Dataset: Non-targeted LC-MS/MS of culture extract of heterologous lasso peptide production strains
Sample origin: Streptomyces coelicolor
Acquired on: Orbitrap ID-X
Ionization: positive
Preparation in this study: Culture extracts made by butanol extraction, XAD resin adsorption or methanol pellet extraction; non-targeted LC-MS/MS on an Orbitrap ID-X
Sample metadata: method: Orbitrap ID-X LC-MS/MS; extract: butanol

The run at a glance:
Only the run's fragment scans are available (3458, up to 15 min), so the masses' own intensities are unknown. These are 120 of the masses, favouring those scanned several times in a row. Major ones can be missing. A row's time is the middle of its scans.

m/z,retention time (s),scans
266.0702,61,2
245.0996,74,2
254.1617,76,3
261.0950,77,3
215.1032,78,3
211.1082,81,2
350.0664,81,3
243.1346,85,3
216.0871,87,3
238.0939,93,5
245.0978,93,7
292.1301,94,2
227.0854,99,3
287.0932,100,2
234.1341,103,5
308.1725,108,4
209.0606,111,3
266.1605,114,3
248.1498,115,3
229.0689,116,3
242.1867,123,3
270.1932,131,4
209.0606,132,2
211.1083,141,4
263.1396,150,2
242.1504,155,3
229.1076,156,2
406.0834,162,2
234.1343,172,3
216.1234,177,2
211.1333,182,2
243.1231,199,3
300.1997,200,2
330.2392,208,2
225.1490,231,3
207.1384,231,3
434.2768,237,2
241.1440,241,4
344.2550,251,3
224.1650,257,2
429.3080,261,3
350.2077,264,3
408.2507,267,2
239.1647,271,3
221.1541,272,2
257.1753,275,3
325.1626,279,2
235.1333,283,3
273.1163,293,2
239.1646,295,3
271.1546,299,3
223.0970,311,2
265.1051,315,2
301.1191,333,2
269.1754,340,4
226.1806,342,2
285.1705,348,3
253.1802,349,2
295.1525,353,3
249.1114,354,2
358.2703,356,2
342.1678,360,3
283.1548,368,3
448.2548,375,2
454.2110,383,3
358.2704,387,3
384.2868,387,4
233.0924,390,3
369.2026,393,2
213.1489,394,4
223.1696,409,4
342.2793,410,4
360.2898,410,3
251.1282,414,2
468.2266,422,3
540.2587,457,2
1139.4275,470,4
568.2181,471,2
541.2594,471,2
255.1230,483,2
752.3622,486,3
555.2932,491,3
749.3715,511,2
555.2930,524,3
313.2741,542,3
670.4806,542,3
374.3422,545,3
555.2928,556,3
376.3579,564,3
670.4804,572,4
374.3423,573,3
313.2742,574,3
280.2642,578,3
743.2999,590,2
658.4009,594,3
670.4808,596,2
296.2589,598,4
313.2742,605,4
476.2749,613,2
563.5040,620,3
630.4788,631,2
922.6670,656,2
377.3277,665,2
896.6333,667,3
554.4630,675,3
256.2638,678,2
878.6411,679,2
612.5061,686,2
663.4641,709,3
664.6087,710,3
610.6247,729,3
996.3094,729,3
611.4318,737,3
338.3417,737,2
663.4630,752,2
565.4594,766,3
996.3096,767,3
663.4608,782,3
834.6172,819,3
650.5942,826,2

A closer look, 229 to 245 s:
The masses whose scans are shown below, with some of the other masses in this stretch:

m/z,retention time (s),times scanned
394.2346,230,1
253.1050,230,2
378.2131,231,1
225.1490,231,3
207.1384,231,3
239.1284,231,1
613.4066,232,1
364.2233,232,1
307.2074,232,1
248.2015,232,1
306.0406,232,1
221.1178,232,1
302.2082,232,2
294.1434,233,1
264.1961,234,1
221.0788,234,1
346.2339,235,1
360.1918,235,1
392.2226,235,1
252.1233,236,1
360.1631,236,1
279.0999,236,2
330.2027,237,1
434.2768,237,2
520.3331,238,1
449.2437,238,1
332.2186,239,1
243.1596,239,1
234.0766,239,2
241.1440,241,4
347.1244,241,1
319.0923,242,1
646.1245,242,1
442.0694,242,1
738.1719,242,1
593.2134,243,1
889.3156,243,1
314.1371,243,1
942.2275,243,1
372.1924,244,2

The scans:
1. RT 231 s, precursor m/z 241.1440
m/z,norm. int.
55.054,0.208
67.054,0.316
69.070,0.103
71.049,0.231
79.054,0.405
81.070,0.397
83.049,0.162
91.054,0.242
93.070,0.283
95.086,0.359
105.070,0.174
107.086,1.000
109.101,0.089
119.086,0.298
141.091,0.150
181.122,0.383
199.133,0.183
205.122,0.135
C13H21O4+; most likely C13H20O4 as [M+H]+. No structure assigned. Estimated probability 0.82.
Peak formulas, by exact mass:
m/z 55.054 C4H7+
m/z 67.054 C5H7+
m/z 69.070 C5H9+
m/z 71.049 C4H7O+
m/z 79.054 C6H7+
m/z 81.070 C6H9+
m/z 83.049 C5H7O+
m/z 91.054 C7H7+
m/z 93.070 C7H9+
m/z 95.086 C7H11+
m/z 105.070 C8H9+
m/z 107.086 C8H11+
m/z 109.101 C8H13+
m/z 119.086 C9H11+
m/z 141.091 C8H13O2+
m/z 181.122 C11H17O2+
m/z 199.133 C11H19O3+
m/z 205.122 C13H17O2+

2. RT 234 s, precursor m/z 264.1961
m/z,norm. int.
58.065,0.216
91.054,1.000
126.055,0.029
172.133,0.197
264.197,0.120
C16H26NO2+; most likely C16H26NO2 as [M]+. No structure assigned. Estimated probability 0.91. Likely class: Benzene and substituted derivatives.
Peak formulas, by exact mass:
m/z 58.065 C3H8N+
m/z 91.054 C7H7+
m/z 172.133 C9H18NO2+
m/z 264.197 C16H26NO2+ (precursor)
Possible structures for C16H26NO2 [M]+ (probability):
C[N+](C)(CCCCCCC(=O)O)Cc1ccccc1 (in silico) (0.18)
not listed (0.82)

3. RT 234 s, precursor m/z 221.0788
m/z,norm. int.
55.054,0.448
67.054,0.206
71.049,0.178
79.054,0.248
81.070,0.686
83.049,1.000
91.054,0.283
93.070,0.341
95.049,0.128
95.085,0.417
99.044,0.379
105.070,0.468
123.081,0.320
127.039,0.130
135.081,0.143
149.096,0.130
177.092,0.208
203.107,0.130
Ion formula probably C10H14NaO4+. Estimated probability 0.58.
Peak formulas, by exact mass:
m/z 55.054 C4H7+
m/z 67.054 C5H7+
m/z 71.049 C4H7O+
m/z 79.054 C6H7+
m/z 81.070 C6H9+
m/z 83.049 C5H7O+
m/z 91.054 C7H7+
m/z 93.070 C7H9+
m/z 95.049 C6H7O+
m/z 95.085 C7H11+
m/z 99.044 C5H7O2+
m/z 105.070 C8H9+
m/z 123.081 C8H11O+
m/z 127.039 C6H7O3+
m/z 135.081 C9H11O+

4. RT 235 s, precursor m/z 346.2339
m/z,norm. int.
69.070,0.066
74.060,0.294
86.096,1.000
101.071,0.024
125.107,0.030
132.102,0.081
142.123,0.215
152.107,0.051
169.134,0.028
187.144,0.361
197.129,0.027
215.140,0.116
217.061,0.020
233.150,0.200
C16H32N3O5+; most likely C16H31N3O5 as [M+H]+. No structure assigned. Estimated probability 0.98. Likely class: Polypeptides.
Peak formulas, by exact mass:
m/z 69.070 C5H9+
m/z 74.060 C3H8NO+
m/z 86.096 C5H12N+
m/z 132.102 C6H14NO2+
m/z 142.123 C8H16NO+
m/z 152.107 C9H14NO+
m/z 187.144 C9H19N2O2+
m/z 215.140 C10H19N2O3+
m/z 233.150 C10H21N2O4+
Possible structures for C16H31N3O5 [M+H]+ (probability):
Thr-Ile-Ile, CCC(C)C(NC(=O)C(NC(=O)C(N)C(C)O)C(C)CC)C(=O)O (0.13)
Thr-Ile-Leu, CCC(C)C(NC(=O)C(N)C(C)O)C(=O)NC(CC(C)C)C(=O)O (0.07)
Thr-Leu-Ile, CCC(C)C(NC(=O)C(CC(C)C)NC(=O)C(N)C(C)O)C(=O)O (0.05)
not listed (0.75)

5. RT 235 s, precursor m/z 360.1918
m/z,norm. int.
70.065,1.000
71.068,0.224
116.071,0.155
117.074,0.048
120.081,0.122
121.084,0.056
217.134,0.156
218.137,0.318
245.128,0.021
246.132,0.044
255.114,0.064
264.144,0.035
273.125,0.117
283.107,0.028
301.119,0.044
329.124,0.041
Tentatively Pro-Phe-Pro, O=C(NC(Cc1ccccc1)C(=O)N1CCCC1C(=O)O)C1CCCN1 or a related isomer (C19H25N3O4, [M+H]+). Estimated probability 0.65. Likely class: Polypeptides. This scan alone may not settle the call.
Peak formulas, by exact mass:
m/z 70.065 C4H8N+
m/z 116.071 C5H10NO2+
m/z 120.081 C8H10N+
m/z 217.134 C13H17N2O+
m/z 255.114 C15H15N2O2+
m/z 301.119 C16H17N2O4+

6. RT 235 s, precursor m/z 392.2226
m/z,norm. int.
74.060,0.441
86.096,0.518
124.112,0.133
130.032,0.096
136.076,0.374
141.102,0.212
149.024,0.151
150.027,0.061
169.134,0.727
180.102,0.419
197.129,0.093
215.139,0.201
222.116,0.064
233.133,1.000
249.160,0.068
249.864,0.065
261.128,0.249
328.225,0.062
C17H34N3O5S+; most likely C17H33N3O5S as [M+H]+. No structure assigned. Estimated probability 0.94. Likely class: Polypeptides.
Peak formulas, by exact mass:
m/z 74.060 C3H8NO+
m/z 86.096 C5H12N+
m/z 124.112 C8H14N+
m/z 130.032 C5H8NOS+
m/z 136.076 C8H10NO+
m/z 141.102 C7H13N2O+
m/z 149.024 C8H5O3+
m/z 169.134 C9H17N2O+
m/z 180.102 C10H14NO2+
m/z 197.129 C10H17N2O2+
m/z 215.139 C10H19N2O3+
m/z 222.116 C9H20NO3S+
m/z 233.133 C10H21N2O2S+
m/z 249.160 C14H21N2O2+
m/z 261.128 C11H21N2O3S+

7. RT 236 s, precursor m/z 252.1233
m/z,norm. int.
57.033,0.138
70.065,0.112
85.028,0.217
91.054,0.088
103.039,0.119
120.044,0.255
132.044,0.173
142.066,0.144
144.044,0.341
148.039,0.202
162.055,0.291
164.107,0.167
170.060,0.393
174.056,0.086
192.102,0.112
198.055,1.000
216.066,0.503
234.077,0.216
Ion formula probably C13H18NO4+. Estimated probability 0.60.
Peak formulas, by exact mass:
m/z 57.033 C3H5O+
m/z 70.065 C4H8N+
m/z 85.028 C4H5O2+
m/z 91.054 C7H7+
m/z 103.039 C4H7O3+
m/z 120.044 C7H6NO+
m/z 132.044 C8H6NO+
m/z 142.066 C10H8N+
m/z 148.039 C8H6NO2+
m/z 162.055 C9H8NO2+
m/z 164.107 C10H14NO+
m/z 170.060 C11H8NO+
m/z 174.056 C10H8NO2+
m/z 192.102 C11H14NO2+

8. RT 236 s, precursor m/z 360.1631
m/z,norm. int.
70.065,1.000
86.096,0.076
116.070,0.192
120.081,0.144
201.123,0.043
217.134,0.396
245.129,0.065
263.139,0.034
By mass alone: 120.081 C8H10N+, 116.070 C5H10NO2+, 86.096 C5H12N+, 70.065 C4H8N+.

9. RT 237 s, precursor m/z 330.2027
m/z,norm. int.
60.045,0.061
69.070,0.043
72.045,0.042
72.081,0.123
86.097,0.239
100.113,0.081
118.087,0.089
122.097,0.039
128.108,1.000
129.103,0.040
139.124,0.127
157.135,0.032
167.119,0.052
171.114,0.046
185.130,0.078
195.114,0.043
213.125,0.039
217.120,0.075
C15H28N3O5+; most likely C15H27N3O5 as [M+H]+. No structure assigned. Estimated probability 0.85. Likely class: Carboxylic acids and derivatives.
Peak formulas, by exact mass:
m/z 60.045 C2H6NO+
m/z 69.070 C5H9+
m/z 72.045 C3H6NO+
m/z 72.081 C4H10N+
m/z 86.097 C5H12N+
m/z 100.113 C6H14N+
m/z 118.087 C5H12NO2+
m/z 128.108 C7H14NO+
m/z 129.103 C6H13N2O+

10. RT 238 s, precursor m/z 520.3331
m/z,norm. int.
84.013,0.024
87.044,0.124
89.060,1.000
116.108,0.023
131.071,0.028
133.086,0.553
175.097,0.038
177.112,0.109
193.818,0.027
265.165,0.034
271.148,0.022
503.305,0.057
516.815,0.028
[M+NH4]+, C22H46O12, OCCOCCOCCOCCOCCOCCOCCOCCOCCOCCOCCO, undecaethylene glycol [level 2] Stereochemistry is not determined. Compound class: Organooxygen compounds.
Peak formulas, by exact mass:
m/z 87.044 C4H7O2+
m/z 89.060 C4H9O2+ (*CCOCCO)
m/z 131.071 C6H11O3+
m/z 133.086 C6H13O3+ (*CCOCCOCCO)
m/z 175.097 C8H15O4+
m/z 177.112 C8H17O4+ (*CCOCCOCCOCCO)
m/z 503.305 C22H47O12+

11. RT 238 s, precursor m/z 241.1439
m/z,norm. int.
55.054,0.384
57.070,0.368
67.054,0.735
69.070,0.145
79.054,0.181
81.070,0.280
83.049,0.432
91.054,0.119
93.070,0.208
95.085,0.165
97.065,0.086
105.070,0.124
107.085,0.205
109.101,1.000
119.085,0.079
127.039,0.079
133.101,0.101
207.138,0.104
Ion formula C13H21O4+; adduct and structure open. Estimated probability 0.99.
Peak formulas, by exact mass:
m/z 55.054 C4H7+
m/z 57.070 C4H9+
m/z 67.054 C5H7+
m/z 69.070 C5H9+
m/z 79.054 C6H7+
m/z 81.070 C6H9+
m/z 83.049 C5H7O+
m/z 91.054 C7H7+
m/z 93.070 C7H9+
m/z 95.085 C7H11+
m/z 97.065 C6H9O+
m/z 105.070 C8H9+
m/z 107.085 C8H11+
m/z 109.101 C8H13+
m/z 119.085 C9H11+
m/z 127.039 C6H7O3+
m/z 133.101 C10H13+

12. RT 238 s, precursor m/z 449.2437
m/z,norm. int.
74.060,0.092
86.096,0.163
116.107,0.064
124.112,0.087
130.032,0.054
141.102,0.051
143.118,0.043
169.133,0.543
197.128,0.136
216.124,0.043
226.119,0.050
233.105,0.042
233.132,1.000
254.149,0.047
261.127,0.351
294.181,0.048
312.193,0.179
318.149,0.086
Tentative formulas, best first: C19H37N4O6S+ 0.26. By mass alone: 169.133 C9H17N2O+, 141.102 C7H13N2O+, 124.112 C8H14N+, 116.107 C6H14NO+, 86.096 C5H12N+, 74.060 C3H8NO+.

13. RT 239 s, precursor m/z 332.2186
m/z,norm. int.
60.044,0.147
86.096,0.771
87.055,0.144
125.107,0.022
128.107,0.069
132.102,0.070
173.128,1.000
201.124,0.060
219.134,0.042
C15H30N3O5+; most likely C15H29N3O5 as [M+H]+. No structure assigned. Estimated probability 0.99. Likely class: Carboxylic acids and derivatives.
Peak formulas, by exact mass:
m/z 60.044 C2H6NO+
m/z 86.096 C5H12N+
m/z 87.055 C3H7N2O+
m/z 128.107 C7H14NO+
m/z 132.102 C6H14NO2+
m/z 173.128 C8H17N2O2+
m/z 201.124 C9H17N2O3+
m/z 219.134 C9H19N2O4+
Possible structures for C15H29N3O5 [M+H]+ (probability):
Ser-Ile-Ile, CCC(C)C(NC(=O)C(NC(=O)C(N)CO)C(C)CC)C(=O)O (0.16)
Ser-Ile-Leu, CCC(C)C(NC(=O)C(N)CO)C(=O)NC(CC(C)C)C(=O)O (0.10)
Ser-Leu-Leu, CC(C)CC(NC(=O)C(CC(C)C)NC(=O)C(N)CO)C(=O)O (0.04)
Ser-Leu-Ile, CCC(C)C(NC(=O)C(CC(C)C)NC(=O)C(N)CO)C(=O)O (0.04)
not listed (0.66)

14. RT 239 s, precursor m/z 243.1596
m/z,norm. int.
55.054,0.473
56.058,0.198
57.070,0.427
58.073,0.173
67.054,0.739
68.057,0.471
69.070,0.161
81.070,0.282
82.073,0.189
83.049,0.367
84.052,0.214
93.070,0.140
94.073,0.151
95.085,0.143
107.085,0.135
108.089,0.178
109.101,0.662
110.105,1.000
Ion formula probably C13H23O4+. Estimated probability 0.86.
Peak formulas, by exact mass:
m/z 55.054 C4H7+
m/z 57.070 C4H9+
m/z 67.054 C5H7+
m/z 69.070 C5H9+
m/z 81.070 C6H9+
m/z 83.049 C5H7O+
m/z 93.070 C7H9+
m/z 95.085 C7H11+
m/z 107.085 C8H11+
m/z 109.101 C8H13+

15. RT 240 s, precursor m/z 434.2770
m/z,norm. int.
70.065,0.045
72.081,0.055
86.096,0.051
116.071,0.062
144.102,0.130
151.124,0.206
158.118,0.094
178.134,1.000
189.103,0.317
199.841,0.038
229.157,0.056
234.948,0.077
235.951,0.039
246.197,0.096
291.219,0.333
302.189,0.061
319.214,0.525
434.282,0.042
Ion formula probably C22H36N5O4+. Estimated probability 0.51.
Peak formulas, by exact mass:
m/z 70.065 C4H8N+
m/z 72.081 C4H10N+
m/z 86.096 C5H12N+
m/z 116.071 C5H10NO2+
m/z 144.102 C7H14NO2+
m/z 151.124 C9H15N2+
m/z 158.118 C8H16NO2+
m/z 178.134 C10H16N3+
m/z 189.103 C11H13N2O+
m/z 291.219 C18H29NO2+•
m/z 319.214 C19H29NO3+•

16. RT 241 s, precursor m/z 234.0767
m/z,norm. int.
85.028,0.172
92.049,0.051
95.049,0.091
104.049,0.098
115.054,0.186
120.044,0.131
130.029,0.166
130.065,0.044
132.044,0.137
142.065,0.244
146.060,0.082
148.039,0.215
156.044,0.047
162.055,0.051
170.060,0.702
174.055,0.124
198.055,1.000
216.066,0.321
Ion formula C12H12NO4+; adduct and structure open. Estimated probability 1.00.
Peak formulas, by exact mass:
m/z 85.028 C4H5O2+
m/z 92.049 C6H6N+
m/z 95.049 C6H7O+
m/z 104.049 C7H6N+
m/z 115.054 C9H7+
m/z 120.044 C7H6NO+
m/z 130.065 C9H8N+
m/z 132.044 C8H6NO+
m/z 142.065 C10H8N+
m/z 146.060 C9H8NO+
m/z 148.039 C8H6NO2+
m/z 156.044 C10H6NO+
m/z 162.055 C9H8NO2+
m/z 170.060 C11H8NO+
m/z 174.055 C10H8NO2+
m/z 198.055 C12H8NO2+
m/z 216.066 C12H10NO3+

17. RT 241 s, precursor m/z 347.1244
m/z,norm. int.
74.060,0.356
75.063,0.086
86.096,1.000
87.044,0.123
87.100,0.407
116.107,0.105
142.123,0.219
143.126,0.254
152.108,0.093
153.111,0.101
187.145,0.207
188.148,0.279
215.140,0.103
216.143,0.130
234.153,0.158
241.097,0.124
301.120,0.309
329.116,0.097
Ion formula probably C17H19N2O6+. This scan alone may not settle the call.

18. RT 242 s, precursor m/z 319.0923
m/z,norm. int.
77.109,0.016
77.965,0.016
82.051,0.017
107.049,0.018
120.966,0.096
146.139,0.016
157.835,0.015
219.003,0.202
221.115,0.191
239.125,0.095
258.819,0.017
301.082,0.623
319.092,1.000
Ion formula probably C11H21NaO7P+. Estimated probability 0.85.
Peak formulas, by exact mass:
m/z 219.003 C5H9NaO6P+
m/z 221.115 C11H18NaO3+
m/z 239.125 C11H20NaO4+
m/z 301.082 C11H19NaO6P+
m/z 319.092 C11H21NaO7P+ (precursor)

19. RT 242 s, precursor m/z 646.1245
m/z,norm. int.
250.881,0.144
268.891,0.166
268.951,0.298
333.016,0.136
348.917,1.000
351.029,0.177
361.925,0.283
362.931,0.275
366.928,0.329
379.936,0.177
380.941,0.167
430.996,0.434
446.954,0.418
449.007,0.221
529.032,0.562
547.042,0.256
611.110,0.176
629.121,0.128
No confident match or formula.

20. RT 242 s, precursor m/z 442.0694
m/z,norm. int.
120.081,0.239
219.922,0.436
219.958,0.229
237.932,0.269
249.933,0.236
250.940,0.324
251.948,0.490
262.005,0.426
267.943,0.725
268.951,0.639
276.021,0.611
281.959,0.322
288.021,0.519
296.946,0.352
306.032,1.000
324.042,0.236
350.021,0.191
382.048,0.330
Tentative formulas, best first: C14H21ClN3O9S+ 0.09. Precursor loses C2H4O2 to 382.048, C6H12O6 to 262.005. By mass alone: 120.081 C8H10N+.

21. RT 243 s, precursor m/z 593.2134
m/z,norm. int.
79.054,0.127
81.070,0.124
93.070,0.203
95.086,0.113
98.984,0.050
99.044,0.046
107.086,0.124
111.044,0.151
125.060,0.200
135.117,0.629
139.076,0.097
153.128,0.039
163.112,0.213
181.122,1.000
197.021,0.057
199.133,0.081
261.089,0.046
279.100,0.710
Tentative formulas, best first: C34H34NaO8+ 0.11. By mass alone: 163.112 C11H15O+, 139.076 C8H11O2+, 135.117 C10H15+, 125.060 C7H9O2+, 111.044 C6H7O2+, 107.086 C8H11+, 95.086 C7H11+, 93.070 C7H9+, 81.070 C6H9+, 79.054 C6H7+.

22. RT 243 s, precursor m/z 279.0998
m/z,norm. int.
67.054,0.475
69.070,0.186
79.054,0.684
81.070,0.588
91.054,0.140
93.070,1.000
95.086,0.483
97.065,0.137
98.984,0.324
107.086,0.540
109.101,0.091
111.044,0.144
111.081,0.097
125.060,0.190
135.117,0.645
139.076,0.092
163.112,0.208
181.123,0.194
Elutes with scan 1, and together they fit one molecule, C13H20O4, as [M+H]+ there and [M+K]+ here. The ion is then C13H20KO4+.
Peak formulas, by exact mass:
m/z 67.054 C5H7+
m/z 69.070 C5H9+
m/z 79.054 C6H7+
m/z 81.070 C6H9+
m/z 91.054 C7H7+
m/z 93.070 C7H9+
m/z 95.086 C7H11+
m/z 97.065 C6H9O+
m/z 98.984 C2H4KO2+
m/z 107.086 C8H11+
m/z 109.101 C8H13+
m/z 111.044 C6H7O2+
m/z 111.081 C7H11O+
m/z 125.060 C7H9O2+
m/z 135.117 C10H15+
m/z 139.076 C8H11O2+
m/z 163.112 C11H15O+
m/z 181.123 C11H17O2+

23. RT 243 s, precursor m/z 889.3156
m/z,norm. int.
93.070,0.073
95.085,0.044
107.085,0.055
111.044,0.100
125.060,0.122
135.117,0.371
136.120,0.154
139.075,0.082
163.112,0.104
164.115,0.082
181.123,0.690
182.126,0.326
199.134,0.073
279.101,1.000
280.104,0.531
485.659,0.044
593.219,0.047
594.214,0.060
By mass alone: 163.112 C11H15O+, 135.117 C10H15+, 125.060 C7H9O2+, 111.044 C6H7O2+, 107.085 C8H11+, 93.070 C7H9+.

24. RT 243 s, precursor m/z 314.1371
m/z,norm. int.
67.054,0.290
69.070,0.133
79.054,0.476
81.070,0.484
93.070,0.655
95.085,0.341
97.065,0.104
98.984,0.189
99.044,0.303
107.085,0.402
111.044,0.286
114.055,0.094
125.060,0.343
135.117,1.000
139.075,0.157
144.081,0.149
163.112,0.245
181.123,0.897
Ion formula probably C11H25NO7P+. Estimated probability 0.59.
Peak formulas, by exact mass:
m/z 67.054 C5H7+
m/z 69.070 C5H9+
m/z 79.054 C6H7+
m/z 81.070 C6H9+
m/z 93.070 C7H9+
m/z 95.085 C7H11+
m/z 97.065 C6H9O+
m/z 98.984 H4O4P+
m/z 99.044 C5H7O2+
m/z 107.085 C8H11+
m/z 111.044 C6H7O2+
m/z 125.060 C7H9O2+
m/z 135.117 C10H15+
m/z 139.075 C8H11O2+
m/z 163.112 C11H15O+

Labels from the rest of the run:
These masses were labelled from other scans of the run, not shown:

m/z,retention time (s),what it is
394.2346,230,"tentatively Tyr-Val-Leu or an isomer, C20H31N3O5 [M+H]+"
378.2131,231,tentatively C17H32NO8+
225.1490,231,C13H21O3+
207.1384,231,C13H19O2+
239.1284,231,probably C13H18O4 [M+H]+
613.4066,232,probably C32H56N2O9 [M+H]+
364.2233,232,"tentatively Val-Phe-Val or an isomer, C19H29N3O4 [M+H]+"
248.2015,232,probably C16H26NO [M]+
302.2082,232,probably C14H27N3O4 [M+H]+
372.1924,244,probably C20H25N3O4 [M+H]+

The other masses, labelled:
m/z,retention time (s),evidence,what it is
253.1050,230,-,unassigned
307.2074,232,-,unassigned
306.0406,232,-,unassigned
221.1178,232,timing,probably [M+H-H2O]+ of the molecule that gives 239.1284 (C13H18O4)
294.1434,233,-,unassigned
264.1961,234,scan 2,probably C16H26NO2 [M]+
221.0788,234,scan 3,tentatively C10H14NaO4+
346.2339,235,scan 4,probably C16H31N3O5 [M+H]+
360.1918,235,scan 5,"tentatively Pro-Phe-Pro or an isomer, C19H25N3O4 [M+H]+"
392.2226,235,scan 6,probably C17H33N3O5S [M+H]+
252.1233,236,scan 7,tentatively C13H18NO4+
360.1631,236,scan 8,unassigned
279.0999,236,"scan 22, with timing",probably [M+K]+ of the molecule that gives 241.1440 (C13H20O4)
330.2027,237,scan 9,probably C15H27N3O5 [M+H]+
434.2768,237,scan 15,tentatively C22H36N5O4+
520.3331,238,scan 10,"putatively undecaethylene glycol, C22H46O12 [M+NH4]+, usually a lab contaminant"
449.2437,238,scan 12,unassigned
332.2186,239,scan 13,probably C15H29N3O5 [M+H]+
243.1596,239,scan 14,tentatively C13H23O4+
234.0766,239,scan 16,C12H12NO4+
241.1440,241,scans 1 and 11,probably C13H20O4 [M+H]+
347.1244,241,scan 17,tentatively C17H19N2O6+
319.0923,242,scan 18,tentatively C11H21NaO7P+
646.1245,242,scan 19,unassigned
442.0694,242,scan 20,unassigned
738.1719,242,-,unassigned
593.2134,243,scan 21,unassigned
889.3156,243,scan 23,unassigned
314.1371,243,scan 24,tentatively C11H25NO7P+
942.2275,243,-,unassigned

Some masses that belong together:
- At 231 s, 2 masses probably come from one molecule, C13H18O4: 239.1284 [M+H]+ and 221.1178 [M+H-H2O]+.
- At 241 s, 2 masses probably come from one molecule, C13H20O4: 241.1440 [M+H]+ and 279.0999 [M+K]+.